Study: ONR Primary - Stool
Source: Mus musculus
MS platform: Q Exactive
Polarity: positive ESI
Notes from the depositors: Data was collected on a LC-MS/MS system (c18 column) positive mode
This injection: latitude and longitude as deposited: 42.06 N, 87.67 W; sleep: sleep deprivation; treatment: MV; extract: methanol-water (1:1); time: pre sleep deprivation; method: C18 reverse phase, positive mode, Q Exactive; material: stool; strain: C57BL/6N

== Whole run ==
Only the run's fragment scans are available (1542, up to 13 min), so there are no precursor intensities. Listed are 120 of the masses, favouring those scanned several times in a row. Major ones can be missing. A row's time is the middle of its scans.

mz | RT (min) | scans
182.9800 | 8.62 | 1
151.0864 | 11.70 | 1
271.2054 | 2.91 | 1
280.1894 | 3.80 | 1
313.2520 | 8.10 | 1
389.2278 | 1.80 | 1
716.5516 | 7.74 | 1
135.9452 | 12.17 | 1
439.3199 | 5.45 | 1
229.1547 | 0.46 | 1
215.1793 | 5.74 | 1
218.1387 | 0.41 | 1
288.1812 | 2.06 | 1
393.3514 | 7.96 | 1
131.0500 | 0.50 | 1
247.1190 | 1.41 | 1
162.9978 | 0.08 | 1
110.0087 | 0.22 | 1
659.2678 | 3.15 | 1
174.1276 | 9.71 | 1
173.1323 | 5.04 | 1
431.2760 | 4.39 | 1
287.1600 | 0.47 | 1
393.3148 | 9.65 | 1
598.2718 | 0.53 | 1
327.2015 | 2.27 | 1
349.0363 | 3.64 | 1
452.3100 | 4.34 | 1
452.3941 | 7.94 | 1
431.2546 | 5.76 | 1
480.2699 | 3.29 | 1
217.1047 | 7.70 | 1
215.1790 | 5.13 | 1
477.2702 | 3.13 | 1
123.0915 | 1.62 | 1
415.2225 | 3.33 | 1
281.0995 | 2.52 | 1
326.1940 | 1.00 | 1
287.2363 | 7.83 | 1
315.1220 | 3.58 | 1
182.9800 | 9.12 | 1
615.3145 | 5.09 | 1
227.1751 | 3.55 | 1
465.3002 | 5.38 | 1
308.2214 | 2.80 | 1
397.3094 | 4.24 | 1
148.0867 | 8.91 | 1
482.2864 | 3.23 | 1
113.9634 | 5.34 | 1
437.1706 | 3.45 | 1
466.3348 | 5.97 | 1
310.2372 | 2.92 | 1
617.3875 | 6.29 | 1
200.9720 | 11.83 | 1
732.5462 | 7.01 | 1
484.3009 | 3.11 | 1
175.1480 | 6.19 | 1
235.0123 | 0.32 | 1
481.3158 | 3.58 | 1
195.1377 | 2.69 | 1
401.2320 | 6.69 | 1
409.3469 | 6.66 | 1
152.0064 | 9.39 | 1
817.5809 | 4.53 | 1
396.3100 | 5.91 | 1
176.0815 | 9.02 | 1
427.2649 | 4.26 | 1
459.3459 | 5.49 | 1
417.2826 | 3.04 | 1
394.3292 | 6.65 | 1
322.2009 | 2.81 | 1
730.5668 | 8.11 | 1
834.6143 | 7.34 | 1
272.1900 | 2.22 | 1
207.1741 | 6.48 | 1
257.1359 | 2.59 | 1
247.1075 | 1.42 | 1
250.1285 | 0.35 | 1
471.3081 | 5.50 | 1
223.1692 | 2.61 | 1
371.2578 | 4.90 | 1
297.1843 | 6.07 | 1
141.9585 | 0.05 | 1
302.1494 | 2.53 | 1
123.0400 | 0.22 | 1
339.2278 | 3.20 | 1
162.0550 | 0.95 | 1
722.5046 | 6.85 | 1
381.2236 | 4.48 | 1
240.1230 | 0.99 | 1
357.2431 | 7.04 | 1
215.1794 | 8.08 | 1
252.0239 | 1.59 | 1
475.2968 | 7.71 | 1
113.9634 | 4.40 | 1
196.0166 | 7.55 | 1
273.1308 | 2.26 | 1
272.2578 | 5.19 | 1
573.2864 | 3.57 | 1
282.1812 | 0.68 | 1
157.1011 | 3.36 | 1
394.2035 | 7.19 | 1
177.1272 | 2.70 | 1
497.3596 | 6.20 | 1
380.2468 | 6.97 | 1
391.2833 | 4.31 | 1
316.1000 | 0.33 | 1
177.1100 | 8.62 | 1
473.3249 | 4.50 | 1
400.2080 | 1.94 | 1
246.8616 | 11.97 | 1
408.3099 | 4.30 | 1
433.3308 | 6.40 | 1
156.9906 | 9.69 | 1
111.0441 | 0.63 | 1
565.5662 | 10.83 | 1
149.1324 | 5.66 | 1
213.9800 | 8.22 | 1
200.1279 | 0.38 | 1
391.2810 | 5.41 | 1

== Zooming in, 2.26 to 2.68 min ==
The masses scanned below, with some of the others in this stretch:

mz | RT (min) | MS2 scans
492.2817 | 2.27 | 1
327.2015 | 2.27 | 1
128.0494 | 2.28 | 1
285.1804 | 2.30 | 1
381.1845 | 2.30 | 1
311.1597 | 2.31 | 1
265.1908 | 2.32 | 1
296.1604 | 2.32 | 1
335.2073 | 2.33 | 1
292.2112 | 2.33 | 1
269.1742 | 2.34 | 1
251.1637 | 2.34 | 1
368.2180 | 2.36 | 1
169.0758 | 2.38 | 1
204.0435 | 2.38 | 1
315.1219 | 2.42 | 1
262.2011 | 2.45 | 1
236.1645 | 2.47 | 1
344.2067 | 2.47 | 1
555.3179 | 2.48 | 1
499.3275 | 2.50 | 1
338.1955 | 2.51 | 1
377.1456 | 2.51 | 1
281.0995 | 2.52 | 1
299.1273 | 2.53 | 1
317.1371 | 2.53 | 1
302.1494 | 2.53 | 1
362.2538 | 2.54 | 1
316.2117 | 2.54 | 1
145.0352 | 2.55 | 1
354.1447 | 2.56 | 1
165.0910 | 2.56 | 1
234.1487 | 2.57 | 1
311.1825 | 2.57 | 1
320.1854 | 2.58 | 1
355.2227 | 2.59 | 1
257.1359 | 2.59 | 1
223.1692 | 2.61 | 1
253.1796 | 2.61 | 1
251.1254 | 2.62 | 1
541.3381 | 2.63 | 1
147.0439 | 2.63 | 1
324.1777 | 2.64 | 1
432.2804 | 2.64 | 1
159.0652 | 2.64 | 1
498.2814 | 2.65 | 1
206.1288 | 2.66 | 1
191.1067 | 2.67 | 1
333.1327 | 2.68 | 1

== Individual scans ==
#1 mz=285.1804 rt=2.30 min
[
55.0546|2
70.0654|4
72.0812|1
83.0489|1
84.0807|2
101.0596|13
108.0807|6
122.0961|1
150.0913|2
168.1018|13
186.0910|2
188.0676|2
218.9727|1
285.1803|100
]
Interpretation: Ion formula probably C14H25N2O4+. Estimated probability 0.58.
Assigned peaks:
  55.0546 = C4H7+
  70.0654 = C4H8N+
  72.0812 = C4H10N+
  83.0489 = C5H7O+
  84.0807 = C5H10N+
  101.0596 = C5H9O2+
  108.0807 = C7H10N+
  122.0961 = C8H12N+
  150.0913 = C9H12NO+
  168.1018 = C9H14NO2+
  186.0910 = C12H12NO+
  285.1803 = C14H25N2O4+ (precursor)
Chance of each structure for C14H24N2O4 [M+H]+:
  O=C(O)CCCCN=CCCC=NCCCCC(=O)O (in silico): 13%
  none of these: 87%

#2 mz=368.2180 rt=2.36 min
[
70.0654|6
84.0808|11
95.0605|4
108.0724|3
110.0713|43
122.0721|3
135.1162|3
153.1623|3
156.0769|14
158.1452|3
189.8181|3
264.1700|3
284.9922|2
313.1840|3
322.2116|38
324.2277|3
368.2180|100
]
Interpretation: C18H30N3O5+; most likely C18H29N3O5 as [M+H]+. No structure assigned. Estimated probability 0.93. Class: Carboxylic acids and derivatives.
Assigned peaks:
  70.0654 = C4H8N+
  84.0808 = C5H10N+
  95.0605 = C5H7N2+
  110.0713 = C5H8N3+
  122.0721 = C6H8N3+
  135.1162 = C10H15+
  156.0769 = C6H10N3O2+
  264.1700 = C14H22N3O2+
  322.2116 = C17H28N3O3+ (loss of CH2O2)
  324.2277 = C17H30N3O3+ (loss of CO2)
  368.2180 = C18H30N3O5+ (precursor)
Chance of each structure for C18H29N3O5 [M+H]+:
  O=C(O)CCCCCCCCCCC(=O)NC(Cc1cnc[nH]1)C(=O)O (in silico): 21%
  none of these: 79%

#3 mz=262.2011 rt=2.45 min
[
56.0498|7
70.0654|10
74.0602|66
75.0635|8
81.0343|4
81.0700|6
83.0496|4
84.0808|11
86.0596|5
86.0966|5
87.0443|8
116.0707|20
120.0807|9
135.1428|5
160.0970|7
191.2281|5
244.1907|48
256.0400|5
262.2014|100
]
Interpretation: C13H28NO4+; most likely C13H27NO4 as [M+H]+. No structure assigned. Estimated probability 0.84.
Assigned peaks:
  56.0498 = C3H6N+
  70.0654 = C4H8N+
  74.0602 = C3H8NO+
  81.0343 = C5H5O+
  81.0700 = C6H9+
  83.0496 = C5H7O+
  84.0808 = C5H10N+
  86.0596 = C4H8NO+
  86.0966 = C5H12N+
  87.0443 = C4H7O2+
  116.0707 = C5H10NO2+
  120.0807 = C8H10N+
  160.0970 = C7H14NO3+
  244.1907 = C13H26NO3+ (loss of H2O)
  262.2014 = C13H28NO4+ (precursor)

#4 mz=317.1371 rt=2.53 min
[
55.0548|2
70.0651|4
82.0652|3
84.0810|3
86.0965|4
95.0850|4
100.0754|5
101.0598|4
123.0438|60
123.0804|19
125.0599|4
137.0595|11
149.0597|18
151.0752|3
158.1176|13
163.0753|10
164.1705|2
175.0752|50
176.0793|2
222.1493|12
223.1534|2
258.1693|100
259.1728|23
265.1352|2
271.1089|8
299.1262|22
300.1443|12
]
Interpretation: Ion formula probably C18H21O5+.

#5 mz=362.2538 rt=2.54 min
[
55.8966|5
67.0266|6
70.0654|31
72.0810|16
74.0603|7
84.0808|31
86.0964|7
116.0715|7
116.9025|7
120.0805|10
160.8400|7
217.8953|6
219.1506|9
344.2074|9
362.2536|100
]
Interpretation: Ion formula probably C18H36NO6+. The call may need more than this one scan. Estimated probability 0.63.

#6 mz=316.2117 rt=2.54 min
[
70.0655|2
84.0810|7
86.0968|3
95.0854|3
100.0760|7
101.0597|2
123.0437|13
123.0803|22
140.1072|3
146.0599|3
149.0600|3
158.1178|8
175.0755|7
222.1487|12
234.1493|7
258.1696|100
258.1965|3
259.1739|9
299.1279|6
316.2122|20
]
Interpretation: Ion formula probably C16H30NO5+. Estimated probability 0.66.
Assigned peaks:
  84.0810 = C5H10N+
  100.0760 = C5H10NO+
  123.0437 = C7H7O2+
  123.0803 = C8H11O+
  158.1178 = C8H16NO2+
  222.1487 = C13H20NO2+
  234.1493 = C14H20NO2+
  258.1696 = C13H24NO4+ (loss of C3H6O)
  316.2122 = C16H30NO5+ (precursor)

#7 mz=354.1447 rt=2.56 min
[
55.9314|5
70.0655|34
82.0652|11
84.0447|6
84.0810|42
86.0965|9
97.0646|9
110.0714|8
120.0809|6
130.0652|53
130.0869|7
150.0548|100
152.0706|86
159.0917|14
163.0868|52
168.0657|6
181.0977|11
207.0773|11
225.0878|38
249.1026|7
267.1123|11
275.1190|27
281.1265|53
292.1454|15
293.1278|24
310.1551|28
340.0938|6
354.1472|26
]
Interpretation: [M+H]+ of C19H19N3O4; best candidate, uncertain: Cc1ncc(CO)c(C2NC(C(=O)O)Cc3c2[nH]c2ccccc32)c1O. Estimated probability 0.52.
Assigned peaks:
  70.0655 = C4H8N+
  82.0652 = C5H8N+
  84.0447 = C4H6NO+
  84.0810 = C5H10N+
  86.0965 = C5H12N+
  97.0646 = C6H9O+
  110.0714 = C5H8N3+
  120.0809 = C8H10N+
  130.0652 = C9H8N+
  130.0869 = C6H12NO2+
  150.0548 = C8H8NO2+
  152.0706 = C8H10NO2+
  159.0917 = C10H11N2+
  163.0868 = C9H11N2O+
  168.0657 = C8H10NO3+
  181.0977 = C9H13N2O2+
  225.0878 = C10H13N2O4+
  249.1026 = C16H13N2O+
  267.1123 = C16H15N2O2+ (loss of C3H5NO2)
  292.1454 = C18H18N3O+ (loss of CH2O3)
  293.1278 = C18H17N2O2+ (loss of CH3NO2)
  310.1551 = C18H20N3O2+ (loss of CO2)
  354.1472 = C19H20N3O4+ (precursor)
Chance of each structure for C19H19N3O4 [M+H]+:
  Cc1ncc(CO)c(C2NC(C(=O)O)Cc3c2[nH]c2ccccc32)c1O: 52%
  none of these: 48%

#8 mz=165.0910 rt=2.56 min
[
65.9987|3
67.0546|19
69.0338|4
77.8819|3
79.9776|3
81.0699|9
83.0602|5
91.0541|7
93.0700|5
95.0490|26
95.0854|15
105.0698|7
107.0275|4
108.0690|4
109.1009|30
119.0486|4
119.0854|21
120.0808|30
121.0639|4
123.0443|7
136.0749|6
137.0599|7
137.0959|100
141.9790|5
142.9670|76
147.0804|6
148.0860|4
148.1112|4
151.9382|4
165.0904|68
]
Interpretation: Neutral losses: CO to 137.0959, CH2O2 to 119.0854. Low-mass fragments fit 137.0959 C9H13O+, 137.0599 C8H9O2+, 123.0443 C7H7O2+, 120.0808 C8H10N+, 119.0854 C9H11+, 109.1009 C8H13+, 105.0698 C8H9+, 95.0854 C7H11+, 95.0490 C6H7O+, 93.0700 C7H9+, 91.0541 C7H7+, 81.0699 C6H9+, 67.0546 C5H7+. Commonly read as 120.0808 (phenylalanine immonium), though other structures fit.

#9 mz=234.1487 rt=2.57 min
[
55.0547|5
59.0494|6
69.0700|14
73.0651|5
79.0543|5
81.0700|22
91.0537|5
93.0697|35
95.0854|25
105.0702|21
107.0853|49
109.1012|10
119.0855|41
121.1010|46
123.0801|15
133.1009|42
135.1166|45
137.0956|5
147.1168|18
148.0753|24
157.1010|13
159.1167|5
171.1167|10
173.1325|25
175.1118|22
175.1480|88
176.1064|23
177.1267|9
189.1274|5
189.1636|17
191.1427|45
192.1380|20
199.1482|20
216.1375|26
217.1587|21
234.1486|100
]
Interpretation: Composition C14H20NO2+; not identified further. Estimated probability 0.98.
Assigned peaks:
  55.0547 = C4H7+
  59.0494 = C3H7O+
  69.0700 = C5H9+
  73.0651 = C4H9O+
  79.0543 = C6H7+
  81.0700 = C6H9+
  91.0537 = C7H7+
  93.0697 = C7H9+
  95.0854 = C7H11+
  105.0702 = C8H9+
  107.0853 = C8H11+
  109.1012 = C8H13+
  119.0855 = C9H11+
  121.1010 = C9H13+
  123.0801 = C8H11O+
  133.1009 = C10H13+
  135.1166 = C10H15+ (loss of C4H5NO2)
  137.0956 = C9H13O+ (loss of C5H7NO)
  147.1168 = C11H15+ (loss of C3H5NO2)
  148.0753 = C9H10NO+ (loss of C5H10O)
  157.1010 = C12H13+ (loss of C2H7NO2)
  159.1167 = C12H15+ (loss of C2H5NO2)
  171.1167 = C13H15+ (loss of CH5NO2)
  173.1325 = C13H17+ (loss of CH3NO2)
  175.1118 = C12H15O+ (loss of C2H5NO)
  175.1480 = C13H19+ (loss of CHNO2)
  176.1064 = C11H14NO+ (loss of C3H6O)
  177.1267 = C12H17O+ (loss of C2H3NO)
  189.1274 = C13H17O+ (loss of CH3NO)
  191.1427 = C13H19O+ (loss of HNCO)
  192.1380 = C12H18NO+ (loss of C2H2O)
  216.1375 = C14H18NO+ (loss of H2O)
  234.1486 = C14H20NO2+ (precursor)

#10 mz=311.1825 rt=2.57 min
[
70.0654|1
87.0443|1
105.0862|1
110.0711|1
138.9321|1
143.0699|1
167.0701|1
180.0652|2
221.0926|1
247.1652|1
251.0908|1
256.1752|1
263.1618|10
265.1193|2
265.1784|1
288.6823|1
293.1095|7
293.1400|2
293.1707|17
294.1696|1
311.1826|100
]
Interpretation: Ion formula probably C15H28NaO5+. A better scan would help confirm this.

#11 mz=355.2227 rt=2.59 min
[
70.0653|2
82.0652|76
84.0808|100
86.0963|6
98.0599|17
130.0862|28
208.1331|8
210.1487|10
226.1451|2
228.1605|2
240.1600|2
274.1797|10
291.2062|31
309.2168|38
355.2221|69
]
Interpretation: Ion formula probably C18H31N2O5+. A better scan would help confirm this. Estimated probability 0.83.
Assigned peaks:
  82.0652 = C5H8N+
  84.0808 = C5H10N+
  86.0963 = C5H12N+
  98.0599 = C5H8NO+
  130.0862 = C6H12NO2+
  208.1331 = C12H18NO2+
  210.1487 = C12H20NO2+
  274.1797 = C17H24NO2+
  291.2062 = C17H27N2O2+ (loss of CH2O2 + H2O)
  309.2168 = C17H29N2O3+ (loss of CH2O2)
  355.2221 = C18H31N2O5+ (precursor)

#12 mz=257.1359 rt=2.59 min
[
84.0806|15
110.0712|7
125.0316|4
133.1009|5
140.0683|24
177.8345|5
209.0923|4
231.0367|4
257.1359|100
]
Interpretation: Ion formula probably C16H18NO2+. What was isolated is the M+1 isotope of that ion.

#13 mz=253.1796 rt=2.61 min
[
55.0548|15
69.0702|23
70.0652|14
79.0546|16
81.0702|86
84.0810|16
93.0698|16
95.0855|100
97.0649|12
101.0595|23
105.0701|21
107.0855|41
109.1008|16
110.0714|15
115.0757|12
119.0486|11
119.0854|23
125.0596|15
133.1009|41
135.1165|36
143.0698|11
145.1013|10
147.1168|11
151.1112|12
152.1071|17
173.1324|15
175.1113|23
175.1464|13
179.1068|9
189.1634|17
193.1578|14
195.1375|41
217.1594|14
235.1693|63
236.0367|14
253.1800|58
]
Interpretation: Neutral losses: H2O to 235.1693, 2 H2O to 217.1594, C2H4O2 to 193.1578, CH2O2 + H2O to 189.1634. Low-mass fragments fit 147.1168 C11H15+, 135.1165 C10H15+, 133.1009 C10H13+, 125.0596 C7H9O2+, 119.0854 C9H11+, 115.0757 C6H11O2+, 109.1008 C8H13+, 107.0855 C8H11+, 105.0701 C8H9+, 101.0595 C5H9O2+, 97.0649 C6H9O+, 95.0855 C7H11+, 93.0698 C7H9+, 81.0702 C6H9+, 79.0546 C6H7+, 69.0702 C5H9+, 55.0548 C4H7+.

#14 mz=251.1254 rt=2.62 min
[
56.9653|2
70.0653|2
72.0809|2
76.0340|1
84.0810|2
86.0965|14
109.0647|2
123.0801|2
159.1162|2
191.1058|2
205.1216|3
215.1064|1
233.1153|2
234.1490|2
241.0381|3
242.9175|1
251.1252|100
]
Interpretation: Neutral losses: H2O to 233.1153. Low-mass fragments fit 159.1162 C12H15+, 123.0801 C8H11O+, 109.0647 C7H9O+, 86.0965 C5H12N+, 84.0810 C5H10N+, 72.0809 C4H10N+, 70.0653 C4H8N+. Commonly read as 86.0965 (leucine or isoleucine immonium), 70.0653 (proline immonium), though other structures fit.

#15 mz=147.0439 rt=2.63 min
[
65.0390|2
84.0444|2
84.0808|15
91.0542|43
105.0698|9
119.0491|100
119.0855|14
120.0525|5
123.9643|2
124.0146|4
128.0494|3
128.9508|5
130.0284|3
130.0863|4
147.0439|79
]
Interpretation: Neutral losses: CO to 119.0491. Low-mass fragments fit 91.0542 C7H7+, 84.0808 C5H10N+. Commonly read as 91.0542 (benzyl or tropylium), 84.0808 (lysine or pipecolate immonium), though other structures fit.

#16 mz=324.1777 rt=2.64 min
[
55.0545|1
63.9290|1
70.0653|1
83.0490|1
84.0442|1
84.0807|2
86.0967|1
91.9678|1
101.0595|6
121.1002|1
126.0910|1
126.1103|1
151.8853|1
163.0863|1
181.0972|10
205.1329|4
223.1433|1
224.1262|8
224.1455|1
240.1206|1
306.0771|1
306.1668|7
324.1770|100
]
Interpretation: Ion formula probably C15H27NNaO5+. A better scan would help confirm this. Estimated probability 0.78.
Assigned peaks:
  55.0545 = C4H7+
  70.0653 = C4H8N+
  83.0490 = C5H7O+
  84.0442 = C4H6NO+
  84.0807 = C5H10N+
  86.0967 = C5H12N+
  101.0595 = C5H9O2+
  121.1002 = C9H13+
  126.0910 = C7H12NO+
  224.1262 = C10H19NNaO3+
  240.1206 = C10H19NNaO4+ (loss of C5H8O)
  306.1668 = C15H25NNaO4+ (loss of H2O)
  324.1770 = C15H27NNaO5+ (precursor)

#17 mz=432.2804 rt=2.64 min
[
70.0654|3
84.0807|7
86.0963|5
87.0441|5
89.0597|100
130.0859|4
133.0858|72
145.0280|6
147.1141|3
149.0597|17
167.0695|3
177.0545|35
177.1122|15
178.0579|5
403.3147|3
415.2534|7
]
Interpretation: Likely Nonaethylene glycol, OCCOCCOCCOCCOCCOCCOCCOCCOCCO (C18H38O10, [M+NH4]+). Estimated probability 0.84. Class: Organooxygen compounds.
Assigned peaks:
  87.0441 = C4H7O2+
  89.0597 = C4H9O2+ (piece *CCOCCO)
  133.0858 = C6H13O3+ (piece *CCOCCOCCO)
  145.0280 = C9H5O2+
  149.0597 = C9H9O2+
  177.0545 = C10H9O3+
  177.1122 = C8H17O4+ (piece *CCOCCOCCOCCO)
  415.2534 = C18H39O10+ (loss of NH3)
Chance of each structure for C18H38O10 [M+NH4]+:
  Nonaethylene glycol, OCCOCCOCCOCCOCCOCCOCCOCCOCCO: 84%
  none of these: 16%

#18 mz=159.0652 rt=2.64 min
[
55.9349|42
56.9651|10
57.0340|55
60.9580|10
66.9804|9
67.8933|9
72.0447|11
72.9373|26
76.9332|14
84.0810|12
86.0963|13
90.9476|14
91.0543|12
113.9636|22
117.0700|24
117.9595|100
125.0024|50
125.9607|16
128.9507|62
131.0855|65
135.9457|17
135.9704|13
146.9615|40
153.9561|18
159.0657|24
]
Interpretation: Low-mass fragments fit 91.0543 C7H7+, 57.0340 C3H5O+.

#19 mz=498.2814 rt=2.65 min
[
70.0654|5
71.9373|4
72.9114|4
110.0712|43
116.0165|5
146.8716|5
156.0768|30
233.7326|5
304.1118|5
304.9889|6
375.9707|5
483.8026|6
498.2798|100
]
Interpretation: Ion formula probably C24H40N3O8+. A better scan would help confirm this. Estimated probability 0.66.
Assigned peaks:
  70.0654 = C4H8N+
  110.0712 = C5H8N3+
  156.0768 = C6H10N3O2+
  498.2798 = C24H40N3O8+ (precursor)

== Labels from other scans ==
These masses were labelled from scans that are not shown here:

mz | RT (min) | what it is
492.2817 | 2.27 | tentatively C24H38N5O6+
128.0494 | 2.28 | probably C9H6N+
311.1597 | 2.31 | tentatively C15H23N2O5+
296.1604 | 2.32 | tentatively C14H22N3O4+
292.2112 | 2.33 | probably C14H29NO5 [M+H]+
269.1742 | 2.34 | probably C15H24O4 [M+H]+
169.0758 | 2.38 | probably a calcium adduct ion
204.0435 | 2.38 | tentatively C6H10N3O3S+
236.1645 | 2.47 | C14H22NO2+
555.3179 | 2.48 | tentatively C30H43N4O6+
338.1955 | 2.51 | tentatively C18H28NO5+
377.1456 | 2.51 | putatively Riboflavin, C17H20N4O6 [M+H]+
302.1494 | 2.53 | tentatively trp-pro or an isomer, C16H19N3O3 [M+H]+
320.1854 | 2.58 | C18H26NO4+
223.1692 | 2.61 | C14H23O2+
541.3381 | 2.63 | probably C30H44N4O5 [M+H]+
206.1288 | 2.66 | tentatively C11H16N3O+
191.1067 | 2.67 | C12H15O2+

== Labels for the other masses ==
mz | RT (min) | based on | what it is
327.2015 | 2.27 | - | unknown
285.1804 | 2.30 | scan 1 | tentatively C14H25N2O4+
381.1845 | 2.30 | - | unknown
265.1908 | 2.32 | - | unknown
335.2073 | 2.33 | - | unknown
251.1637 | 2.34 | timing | probably [M+H-H2O]+ of the molecule that gives 269.1742 (C15H24O4)
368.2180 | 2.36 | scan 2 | probably C18H29N3O5 [M+H]+
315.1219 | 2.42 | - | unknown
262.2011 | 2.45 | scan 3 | probably C13H27NO4 [M+H]+
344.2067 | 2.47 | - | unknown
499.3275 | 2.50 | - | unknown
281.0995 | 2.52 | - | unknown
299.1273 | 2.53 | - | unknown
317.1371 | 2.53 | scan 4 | tentatively C18H21O5+
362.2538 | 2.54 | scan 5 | tentatively C18H36NO6+
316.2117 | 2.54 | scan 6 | tentatively C16H30NO5+
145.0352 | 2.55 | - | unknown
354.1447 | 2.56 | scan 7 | tentatively Cc1ncc(CO)c(C2NC(C(=O)O)Cc3c2[nH]c2ccccc32)c1O, C19H19N3O4 [M+H]+
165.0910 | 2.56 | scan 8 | unknown
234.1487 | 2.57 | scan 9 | C14H20NO2+
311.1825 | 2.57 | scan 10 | tentatively C15H28NaO5+
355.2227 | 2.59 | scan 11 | tentatively C18H31N2O5+
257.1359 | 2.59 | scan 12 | perhaps an isotope peak of C16H18NO2+
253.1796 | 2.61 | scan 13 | unknown
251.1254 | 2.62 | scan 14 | unknown
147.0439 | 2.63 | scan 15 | unknown
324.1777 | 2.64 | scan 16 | tentatively C15H27NNaO5+
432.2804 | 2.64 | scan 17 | likely Nonaethylene glycol, C18H38O10 [M+NH4]+, usually a lab contaminant
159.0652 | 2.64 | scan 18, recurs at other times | unknown (perhaps background, or a peak's tail)
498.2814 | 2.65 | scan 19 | tentatively C24H40N3O8+
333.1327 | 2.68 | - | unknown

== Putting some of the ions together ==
- At 2.34 min, 2 masses probably come from one molecule, C15H24O4: 269.1742 [M+H]+ and 251.1637 [M+H-H2O]+.